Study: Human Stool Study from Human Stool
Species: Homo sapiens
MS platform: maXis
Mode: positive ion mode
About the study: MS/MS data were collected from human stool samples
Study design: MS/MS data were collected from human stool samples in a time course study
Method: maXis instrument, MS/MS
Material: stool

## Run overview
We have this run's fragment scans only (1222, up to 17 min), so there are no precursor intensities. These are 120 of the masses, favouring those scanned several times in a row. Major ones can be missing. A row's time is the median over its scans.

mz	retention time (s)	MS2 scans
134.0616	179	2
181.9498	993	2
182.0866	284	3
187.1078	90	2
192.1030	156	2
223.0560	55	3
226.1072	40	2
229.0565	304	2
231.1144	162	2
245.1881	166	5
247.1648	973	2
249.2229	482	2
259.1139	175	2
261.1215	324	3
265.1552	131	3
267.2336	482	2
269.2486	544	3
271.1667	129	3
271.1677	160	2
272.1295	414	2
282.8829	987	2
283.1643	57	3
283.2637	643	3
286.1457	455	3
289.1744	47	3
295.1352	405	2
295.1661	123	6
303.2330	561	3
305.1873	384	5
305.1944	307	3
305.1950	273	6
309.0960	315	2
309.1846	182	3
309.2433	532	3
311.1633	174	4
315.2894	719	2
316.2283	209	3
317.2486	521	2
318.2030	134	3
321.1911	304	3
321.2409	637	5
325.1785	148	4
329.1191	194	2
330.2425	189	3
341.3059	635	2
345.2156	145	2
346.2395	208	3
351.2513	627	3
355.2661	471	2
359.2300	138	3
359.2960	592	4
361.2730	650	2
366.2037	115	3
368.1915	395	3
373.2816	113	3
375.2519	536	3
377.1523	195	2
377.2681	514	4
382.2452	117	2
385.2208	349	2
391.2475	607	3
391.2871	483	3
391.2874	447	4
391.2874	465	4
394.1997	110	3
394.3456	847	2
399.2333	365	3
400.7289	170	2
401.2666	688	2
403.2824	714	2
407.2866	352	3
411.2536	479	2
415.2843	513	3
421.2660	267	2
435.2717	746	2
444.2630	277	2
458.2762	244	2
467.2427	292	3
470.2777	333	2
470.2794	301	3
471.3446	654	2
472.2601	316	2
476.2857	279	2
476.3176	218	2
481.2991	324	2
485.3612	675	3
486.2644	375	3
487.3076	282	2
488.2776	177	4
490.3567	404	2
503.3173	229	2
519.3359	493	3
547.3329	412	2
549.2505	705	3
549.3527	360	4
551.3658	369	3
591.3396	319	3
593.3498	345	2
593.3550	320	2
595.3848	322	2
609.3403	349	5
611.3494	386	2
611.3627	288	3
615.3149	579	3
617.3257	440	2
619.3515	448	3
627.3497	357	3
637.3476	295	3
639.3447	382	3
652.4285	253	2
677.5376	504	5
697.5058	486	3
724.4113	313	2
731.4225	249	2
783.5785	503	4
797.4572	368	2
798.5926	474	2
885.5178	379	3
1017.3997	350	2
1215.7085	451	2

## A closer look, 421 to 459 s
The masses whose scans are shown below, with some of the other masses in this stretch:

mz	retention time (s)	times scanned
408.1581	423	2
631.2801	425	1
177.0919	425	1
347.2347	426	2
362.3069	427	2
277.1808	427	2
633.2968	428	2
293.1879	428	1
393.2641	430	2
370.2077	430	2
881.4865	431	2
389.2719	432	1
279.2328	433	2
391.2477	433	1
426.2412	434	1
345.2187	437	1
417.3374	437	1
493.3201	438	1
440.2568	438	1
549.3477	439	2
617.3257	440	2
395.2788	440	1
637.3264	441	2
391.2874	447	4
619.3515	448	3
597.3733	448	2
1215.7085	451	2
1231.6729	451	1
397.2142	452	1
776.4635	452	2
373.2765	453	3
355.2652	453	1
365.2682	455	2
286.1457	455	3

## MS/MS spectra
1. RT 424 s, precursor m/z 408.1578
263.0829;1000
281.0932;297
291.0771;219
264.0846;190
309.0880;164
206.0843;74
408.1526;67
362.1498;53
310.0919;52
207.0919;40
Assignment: C22H22N3O5+; most likely C22H21N3O5 as [M+H]+. No structure assigned. Confidence 0.84.
Ranked candidates for C22H21N3O5 [M+H]+: CC(C)C(NC(=O)c1cc2c([nH]c3ccccc32)c(-c2ccc(CO)o2)n1)C(=O)O (in silico): 0.21; none of these: 0.79
Fragment ions: 408.1526 precursor; 362.1498 C21H20N3O3+; 309.0880 C17H13N2O4+; 291.0771 C17H11N2O3+; 281.0932 C16H13N2O3+; 263.0829 C16H11N2O2+; 207.0919 C14H11N2+

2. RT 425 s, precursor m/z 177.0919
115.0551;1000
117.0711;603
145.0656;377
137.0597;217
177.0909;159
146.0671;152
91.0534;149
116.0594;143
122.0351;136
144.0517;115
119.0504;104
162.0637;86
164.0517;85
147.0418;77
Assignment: Tentative composition C11H13O2+. A better scan would help confirm this. Confidence 0.89.
Fragment ions: 177.0909 precursor; 145.0656 C10H9O+; 137.0597 C8H9O2+; 119.0504 C8H7O+; 117.0711 C9H9+; 115.0551 C9H7+; 91.0534 C7H7+

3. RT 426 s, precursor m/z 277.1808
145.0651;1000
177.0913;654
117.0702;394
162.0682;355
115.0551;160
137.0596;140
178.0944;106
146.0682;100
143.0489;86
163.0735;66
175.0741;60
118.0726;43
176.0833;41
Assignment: Neutral formula C17H26O4 ([M+H-H2O]+); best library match 6-Gingerol, SMILES CCCCCC(O)CC(=O)CCc1ccc(O)c(OC)c1. Compound class: Benzenoids / Phenols.
Fragment ions: 177.0913 C11H13O2+; 162.0682 C10H10O2+•; 145.0651 C10H9O+; 143.0489 C10H7O+; 137.0596 C8H9O2+; 117.0702 C9H9+; 115.0551 C9H7+

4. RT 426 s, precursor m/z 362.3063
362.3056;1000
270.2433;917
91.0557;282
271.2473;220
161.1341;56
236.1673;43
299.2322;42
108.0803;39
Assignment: The ion is C23H40NO2+. A better scan would help confirm this. Confidence 0.95.
Fragment ions: 362.3056 precursor; 270.2433 C16H32NO2+; 108.0803 C7H10N+

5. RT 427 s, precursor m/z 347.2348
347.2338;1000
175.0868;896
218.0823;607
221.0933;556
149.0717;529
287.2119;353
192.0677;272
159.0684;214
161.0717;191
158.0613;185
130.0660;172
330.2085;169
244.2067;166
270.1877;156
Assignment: C20H31N2O3+; most likely C20H30N2O3 as [M+H]+. No structure assigned. Confidence 0.89.
Fragment ions: 347.2338 precursor; 330.2085 C20H28NO3+; 287.2119 C18H27N2O+; 244.2067 C17H26N+; 221.0933 C11H13N2O3+; 218.0823 C12H12NO3+; 175.0868 C10H11N2O+; 161.0717 C9H9N2O+; 159.0684 C10H9NO+•; 158.0613 C10H8NO+; 149.0717 C8H9N2O+; 130.0660 C9H8N+

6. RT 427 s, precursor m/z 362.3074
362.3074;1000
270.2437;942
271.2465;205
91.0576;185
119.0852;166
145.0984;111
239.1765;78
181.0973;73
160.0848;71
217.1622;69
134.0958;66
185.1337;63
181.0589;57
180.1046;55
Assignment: The ion is C23H40NO2+. Confidence 0.93.
Fragment ions: 362.3074 precursor; 270.2437 C16H32NO2+; 185.1337 C14H17+; 134.0958 C9H12N+; 119.0852 C9H11+

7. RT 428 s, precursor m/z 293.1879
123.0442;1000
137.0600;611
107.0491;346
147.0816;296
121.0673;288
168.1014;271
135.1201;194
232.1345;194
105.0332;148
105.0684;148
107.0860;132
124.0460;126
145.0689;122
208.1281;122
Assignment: Tentative composition C16H25N2O3+. A better scan would help confirm this. Confidence 0.68.
Fragment ions: 232.1345 C14H18NO2+; 168.1014 C9H14NO2+; 147.0816 C10H11O+; 137.0600 C8H9O2+; 123.0442 C7H7O2+; 107.0860 C8H11+; 107.0491 C7H7O+; 105.0332 C7H5O+

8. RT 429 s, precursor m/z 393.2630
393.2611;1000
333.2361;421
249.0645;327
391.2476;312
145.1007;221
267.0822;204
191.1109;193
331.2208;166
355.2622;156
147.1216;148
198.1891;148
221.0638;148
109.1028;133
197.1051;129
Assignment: Tentative composition C23H37O5+. A better scan would help confirm this. Some main peaks are unassigned, so the spectrum may be mixed.

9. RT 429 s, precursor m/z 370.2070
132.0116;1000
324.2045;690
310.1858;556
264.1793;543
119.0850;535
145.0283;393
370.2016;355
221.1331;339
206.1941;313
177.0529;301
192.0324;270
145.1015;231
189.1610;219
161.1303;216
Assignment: Tentative composition C19H32NO4S+. A better scan would help confirm this. Confidence 0.78.
Fragment ions: 370.2016 precursor; 310.1858 C17H28NO2S+; 264.1793 C16H26NS+; 221.1331 C17H17+; 192.0324 C6H10NO4S+; 145.1015 C11H13+; 145.0283 C9H5O2+; 132.0116 C4H6NO2S+; 119.0850 C9H11+

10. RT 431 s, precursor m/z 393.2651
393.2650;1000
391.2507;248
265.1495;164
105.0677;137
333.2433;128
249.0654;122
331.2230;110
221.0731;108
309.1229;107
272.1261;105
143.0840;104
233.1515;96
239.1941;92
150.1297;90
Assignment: Tentative composition C23H37O5+.

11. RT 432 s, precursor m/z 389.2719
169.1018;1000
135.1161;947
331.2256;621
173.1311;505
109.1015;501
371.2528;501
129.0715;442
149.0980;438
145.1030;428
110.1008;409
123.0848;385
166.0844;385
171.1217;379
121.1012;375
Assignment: Small ions: 169.1018 C13H13+, 121.1012 C9H13+, 109.1015 C8H13+. No confident formula. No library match.

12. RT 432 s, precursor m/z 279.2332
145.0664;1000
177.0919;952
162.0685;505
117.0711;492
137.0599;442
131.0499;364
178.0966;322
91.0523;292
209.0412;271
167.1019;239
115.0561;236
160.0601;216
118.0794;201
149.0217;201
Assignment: Tentative composition C18H31O2+. Some main peaks are unassigned, so the spectrum may be mixed.

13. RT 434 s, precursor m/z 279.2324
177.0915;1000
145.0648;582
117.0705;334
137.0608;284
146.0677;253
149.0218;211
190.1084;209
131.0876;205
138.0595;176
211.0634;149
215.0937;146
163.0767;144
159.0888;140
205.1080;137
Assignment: Tentative composition C18H31O2+. A better scan would help confirm this. Some main peaks are unassigned, so the spectrum may be mixed.

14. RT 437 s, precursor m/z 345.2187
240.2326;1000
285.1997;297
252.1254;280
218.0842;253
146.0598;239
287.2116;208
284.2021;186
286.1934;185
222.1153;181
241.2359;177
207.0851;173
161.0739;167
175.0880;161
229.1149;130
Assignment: Tentative composition C20H29N2O3+. A better scan would help confirm this. Some main peaks are unassigned, so the spectrum may be mixed.

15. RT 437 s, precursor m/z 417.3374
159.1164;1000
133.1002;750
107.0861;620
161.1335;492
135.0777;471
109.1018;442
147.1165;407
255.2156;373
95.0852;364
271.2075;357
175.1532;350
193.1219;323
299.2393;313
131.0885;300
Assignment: The ion is C27H45O3+.

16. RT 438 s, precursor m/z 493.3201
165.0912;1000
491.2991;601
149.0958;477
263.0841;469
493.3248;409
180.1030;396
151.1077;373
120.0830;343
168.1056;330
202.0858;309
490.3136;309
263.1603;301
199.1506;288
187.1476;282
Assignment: No confident formula. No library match.

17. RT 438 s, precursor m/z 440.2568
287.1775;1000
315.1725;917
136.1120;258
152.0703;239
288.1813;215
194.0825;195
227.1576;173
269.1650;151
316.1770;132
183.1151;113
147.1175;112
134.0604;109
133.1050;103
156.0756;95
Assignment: Small ions: 147.1175 C11H15+, 136.1120 C9H14N+. No confident formula. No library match.

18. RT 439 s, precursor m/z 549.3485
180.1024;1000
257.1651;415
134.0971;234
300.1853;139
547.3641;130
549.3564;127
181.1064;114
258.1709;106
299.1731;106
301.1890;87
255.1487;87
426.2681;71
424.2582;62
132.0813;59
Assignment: Small ions: 134.0971 C9H12N+, 132.0813 C9H10N+. No confident formula. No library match.

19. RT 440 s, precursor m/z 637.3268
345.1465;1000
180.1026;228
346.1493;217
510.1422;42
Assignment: Tentative composition C34H45N4O8+. Confidence 0.64.
Fragment ions: 180.1026 C10H14NO2+

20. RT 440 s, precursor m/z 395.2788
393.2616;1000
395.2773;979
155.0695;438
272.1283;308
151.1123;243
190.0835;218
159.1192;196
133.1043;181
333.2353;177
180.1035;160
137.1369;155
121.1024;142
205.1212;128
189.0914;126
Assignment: Small ions: 121.1024 C9H13+. No confident formula. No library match.

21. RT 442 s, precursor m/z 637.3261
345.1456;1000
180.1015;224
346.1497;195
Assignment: Tentative composition C34H45N4O8+. Confidence 0.64.
Fragment ions: 345.1456 C18H21N2O5+; 180.1015 C10H14NO2+

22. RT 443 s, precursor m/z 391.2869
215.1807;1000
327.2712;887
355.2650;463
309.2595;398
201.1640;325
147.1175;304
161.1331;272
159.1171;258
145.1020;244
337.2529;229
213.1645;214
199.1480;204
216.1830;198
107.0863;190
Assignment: Putatively 12-Ketolithocholic acid (C24H38O4, [M+H]+): CC(CCC(=O)O)C1CCC2C3CCC4CC(O)CCC4(C)C3CC(=O)C12C. Class: Lipids and lipid-like molecules > Steroids and steroid derivatives.
Fragment ions: 355.2650 C24H35O2+; 337.2529 C24H33O+; 309.2595 C23H33+; 215.1807 C16H23+; 213.1645 C16H21+; 201.1640 C15H21+; 199.1480 C15H19+; 161.1331 C12H17+; 159.1171 C12H15+; 147.1175 C11H15+; 145.1020 C11H13+; 107.0863 C8H11+

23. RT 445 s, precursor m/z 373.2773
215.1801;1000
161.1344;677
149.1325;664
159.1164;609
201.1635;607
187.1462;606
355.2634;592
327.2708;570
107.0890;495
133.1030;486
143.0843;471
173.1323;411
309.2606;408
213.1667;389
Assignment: Tentative composition C24H37O3+. Confidence 0.84. Likely class: Steroids and steroid derivatives.
Fragment ions: 355.2634 C24H35O2+; 327.2708 C23H35O+; 215.1801 C16H23+; 201.1635 C15H21+; 173.1323 C13H17+; 159.1164 C12H15+; 149.1325 C11H17+

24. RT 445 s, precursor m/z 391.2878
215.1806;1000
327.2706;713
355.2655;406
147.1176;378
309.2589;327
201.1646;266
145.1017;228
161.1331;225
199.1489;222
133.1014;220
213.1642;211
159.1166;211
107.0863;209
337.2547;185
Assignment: Level 2: 12-Ketolithocholic acid | C24H38O4 | [M+H]+ | CC(CCC(=O)O)C1CCC2C3CCC4CC(O)CCC4(C)C3CC(=O)C12C. Class: Lipids and lipid-like molecules > Steroids and steroid derivatives.
Fragment ions: 355.2655 C24H35O2+; 337.2547 C24H33O+; 327.2706 C23H35O+; 309.2589 C23H33+; 215.1806 C16H23+; 213.1642 C16H21+; 201.1646 C15H21+; 199.1489 C15H19+; 161.1331 C12H17+; 159.1166 C12H15+; 147.1176 C11H15+; 145.1017 C11H13+; 133.1014 C10H13+; 107.0863 C8H11+

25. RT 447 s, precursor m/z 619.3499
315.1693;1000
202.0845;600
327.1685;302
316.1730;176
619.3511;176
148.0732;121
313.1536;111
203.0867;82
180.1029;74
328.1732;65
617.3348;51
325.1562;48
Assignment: Likely Stercobilinogen, CCC1C(=O)NC(Cc2[nH]c(Cc3[nH]c(CC4NC(=O)C(C)C4CC)c(C)c3CCC(=O)O)c(CCC(=O)O)c2C)C1C (C33H48N4O6, [M+Na]+). Confidence 0.75.
Ranked candidates for C33H48N4O6 [M+Na]+: Stercobilinogen, CCC1C(=O)NC(Cc2[nH]c(Cc3[nH]c(CC4NC(=O)C(C)C4CC)c(C)c3CCC(=O)O)c(CCC(=O)O)c2C)C1C: 0.75; none of these: 0.25
Fragment ions: 619.3511 precursor; 202.0845 C10H13NNaO2+; 180.1029 C10H14NO2+; 148.0732 C7H11NNaO+

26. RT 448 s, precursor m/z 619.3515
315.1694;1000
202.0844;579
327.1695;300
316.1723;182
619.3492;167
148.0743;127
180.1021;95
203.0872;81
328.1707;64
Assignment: Likely Stercobilinogen, CCC1C(=O)NC(Cc2[nH]c(Cc3[nH]c(CC4NC(=O)C(C)C4CC)c(C)c3CCC(=O)O)c(CCC(=O)O)c2C)C1C (C33H48N4O6, [M+Na]+). Confidence 0.76.
Ranked candidates for C33H48N4O6 [M+Na]+: Stercobilinogen, CCC1C(=O)NC(Cc2[nH]c(Cc3[nH]c(CC4NC(=O)C(C)C4CC)c(C)c3CCC(=O)O)c(CCC(=O)O)c2C)C1C: 0.76; none of these: 0.24
Fragment ions: 619.3492 precursor; 202.0844 C10H13NNaO2+; 180.1021 C10H14NO2+

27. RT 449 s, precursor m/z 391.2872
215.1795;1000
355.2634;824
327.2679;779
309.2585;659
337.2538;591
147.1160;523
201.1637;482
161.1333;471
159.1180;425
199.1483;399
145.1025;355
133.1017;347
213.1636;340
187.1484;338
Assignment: Putatively 12-Ketolithocholic acid (C24H38O4, [M+H]+): CC(CCC(=O)O)C1CCC2C3CCC4CC(O)CCC4(C)C3CC(=O)C12C. Class: Lipids and lipid-like molecules > Steroids and steroid derivatives.
Fragment ions: 355.2634 C24H35O2+; 337.2538 C24H33O+; 327.2679 C23H35O+; 309.2585 C23H33+; 215.1795 C16H23+; 213.1636 C16H21+; 201.1637 C15H21+; 199.1483 C15H19+; 187.1484 C14H19+; 161.1333 C12H17+; 159.1180 C12H15+; 147.1160 C11H15+; 145.1025 C11H13+; 133.1017 C10H13+

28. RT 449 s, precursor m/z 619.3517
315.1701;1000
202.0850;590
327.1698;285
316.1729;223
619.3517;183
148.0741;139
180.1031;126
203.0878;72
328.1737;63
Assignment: Likely Stercobilinogen, CCC1C(=O)NC(Cc2[nH]c(Cc3[nH]c(CC4NC(=O)C(C)C4CC)c(C)c3CCC(=O)O)c(CCC(=O)O)c2C)C1C (C33H48N4O6, [M+Na]+). Confidence 0.76.
Ranked candidates for C33H48N4O6 [M+Na]+: Stercobilinogen, CCC1C(=O)NC(Cc2[nH]c(Cc3[nH]c(CC4NC(=O)C(C)C4CC)c(C)c3CCC(=O)O)c(CCC(=O)O)c2C)C1C: 0.76; none of these: 0.24
Fragment ions: 619.3517 precursor; 180.1031 C10H14NO2+; 148.0741 C7H11NNaO+

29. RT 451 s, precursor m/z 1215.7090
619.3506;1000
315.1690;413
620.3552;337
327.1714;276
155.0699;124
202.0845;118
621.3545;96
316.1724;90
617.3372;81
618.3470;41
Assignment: Elutes with scan 25, and the two masses fit one molecule, C33H48N4O6, as [M+Na]+ there and [2M+Na]+ here. So this ion is probably C66H96N8NaO12+.

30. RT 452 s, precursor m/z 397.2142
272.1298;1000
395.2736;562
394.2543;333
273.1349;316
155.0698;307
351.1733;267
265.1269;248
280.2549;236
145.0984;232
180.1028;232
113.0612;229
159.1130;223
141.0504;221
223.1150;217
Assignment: Tentative composition C23H29N2O4+. Some main peaks are unassigned, so the spectrum may be mixed.

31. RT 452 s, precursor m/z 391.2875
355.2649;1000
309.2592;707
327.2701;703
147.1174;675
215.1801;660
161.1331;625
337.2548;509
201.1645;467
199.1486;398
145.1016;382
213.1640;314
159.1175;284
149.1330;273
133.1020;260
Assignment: C24H38O4, seen as [M+H]+. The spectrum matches 12-Ketolithocholic acid, CC(CCC(=O)O)C1CCC2C3CCC4CC(O)CCC4(C)C3CC(=O)C12C (MSI level 2). (Lipids and lipid-like molecules / Steroids and steroid derivatives).
Fragment ions: 355.2649 C24H35O2+; 337.2548 C24H33O+; 327.2701 C23H35O+; 309.2592 C23H33+; 215.1801 C16H23+; 213.1640 C16H21+; 201.1645 C15H21+; 199.1486 C15H19+; 161.1331 C12H17+; 159.1175 C12H15+; 149.1330 C11H17+; 147.1174 C11H15+; 145.1016 C11H13+; 133.1020 C10H13+

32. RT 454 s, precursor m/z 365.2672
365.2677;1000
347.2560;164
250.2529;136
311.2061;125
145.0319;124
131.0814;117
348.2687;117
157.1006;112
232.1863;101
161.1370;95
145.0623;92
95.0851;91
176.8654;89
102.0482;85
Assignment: Tentative composition C22H37O4+. A better scan would help confirm this.

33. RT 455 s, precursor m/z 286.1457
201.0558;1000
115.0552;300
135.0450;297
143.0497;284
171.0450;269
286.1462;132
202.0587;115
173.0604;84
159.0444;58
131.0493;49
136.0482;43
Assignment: C17H19NO3, seen as [M+H]+. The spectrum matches Piperine, O=C(C=CC=Cc1ccc2c(c1)OCO2)N1CCCCC1 (MSI level 2). Compound class: Alkaloids and derivatives.
Fragment ions: 286.1462 precursor; 201.0558 C12H9O3+; 173.0604 C11H9O2+; 171.0450 C11H7O2+; 159.0444 C10H7O2+; 143.0497 C10H7O+; 135.0450 C8H7O2+; 131.0493 C9H7O+; 115.0552 C9H7+

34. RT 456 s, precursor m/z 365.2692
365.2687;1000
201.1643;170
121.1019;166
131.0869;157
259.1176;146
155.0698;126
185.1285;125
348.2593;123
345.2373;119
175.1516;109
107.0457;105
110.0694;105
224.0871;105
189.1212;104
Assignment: Tentative composition C22H37O4+.

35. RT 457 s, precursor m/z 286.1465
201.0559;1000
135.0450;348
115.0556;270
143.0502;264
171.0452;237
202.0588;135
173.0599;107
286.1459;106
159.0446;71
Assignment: [M+H]+, C17H19NO3, c1cc2c(cc1C=CC=CC(=O)N1CCCCC1)OCO2, Piperine [level 2]. Belongs to Alkaloids and derivatives.
Fragment ions: 286.1459 precursor; 201.0559 C12H9O3+; 173.0599 C11H9O2+; 171.0452 C11H7O2+; 159.0446 C10H7O2+; 143.0502 C10H7O+; 135.0450 C8H7O2+

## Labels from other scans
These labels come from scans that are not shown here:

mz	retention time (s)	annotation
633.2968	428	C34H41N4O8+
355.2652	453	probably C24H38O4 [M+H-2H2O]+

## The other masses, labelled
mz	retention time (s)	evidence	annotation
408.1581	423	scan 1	probably C22H21N3O5 [M+H]+
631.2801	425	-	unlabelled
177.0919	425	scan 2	tentatively C11H13O2+
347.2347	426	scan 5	probably C20H30N2O3 [M+H]+
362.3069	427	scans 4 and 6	probably C23H40NO2+
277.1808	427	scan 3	putatively 6-Gingerol, C17H26O4 [M+H-H2O]+
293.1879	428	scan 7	tentatively C16H25N2O3+
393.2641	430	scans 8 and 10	tentatively C23H37O5+ (the spectrum may be mixed)
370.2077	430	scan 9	tentatively C19H32NO4S+
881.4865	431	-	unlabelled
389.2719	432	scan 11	unlabelled
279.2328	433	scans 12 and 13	tentatively C18H31O2+ (the spectrum may be mixed)
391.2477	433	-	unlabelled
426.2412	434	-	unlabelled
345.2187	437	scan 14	tentatively C20H29N2O3+ (the spectrum may be mixed)
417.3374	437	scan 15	probably C27H45O3+
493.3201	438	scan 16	unlabelled
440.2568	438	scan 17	unlabelled
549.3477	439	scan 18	unlabelled
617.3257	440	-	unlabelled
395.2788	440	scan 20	unlabelled
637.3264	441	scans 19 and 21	tentatively C34H45N4O8+
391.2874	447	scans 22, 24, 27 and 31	putatively 12-Ketolithocholic acid, C24H38O4 [M+H]+
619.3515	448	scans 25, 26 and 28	likely Stercobilinogen, C33H48N4O6 [M+Na]+
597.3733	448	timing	probably [M+H]+ of the molecule that gives 619.3515 (likely Stercobilinogen)
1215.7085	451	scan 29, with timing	probably [2M+Na]+ of the molecule that gives 619.3515 (likely Stercobilinogen)
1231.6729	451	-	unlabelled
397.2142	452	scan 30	tentatively C23H29N2O4+ (the spectrum may be mixed)
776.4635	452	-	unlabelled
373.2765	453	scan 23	tentatively C24H37O3+
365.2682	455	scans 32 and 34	tentatively C22H37O4+
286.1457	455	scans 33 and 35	putatively Piperine, C17H19NO3 [M+H]+

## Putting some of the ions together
- At 448 s, 3 masses probably come from one molecule, likely Stercobilinogen (C33H48N4O6): 619.3515 [M+Na]+, 597.3733 [M+H]+ and 1215.7085 [2M+Na]+.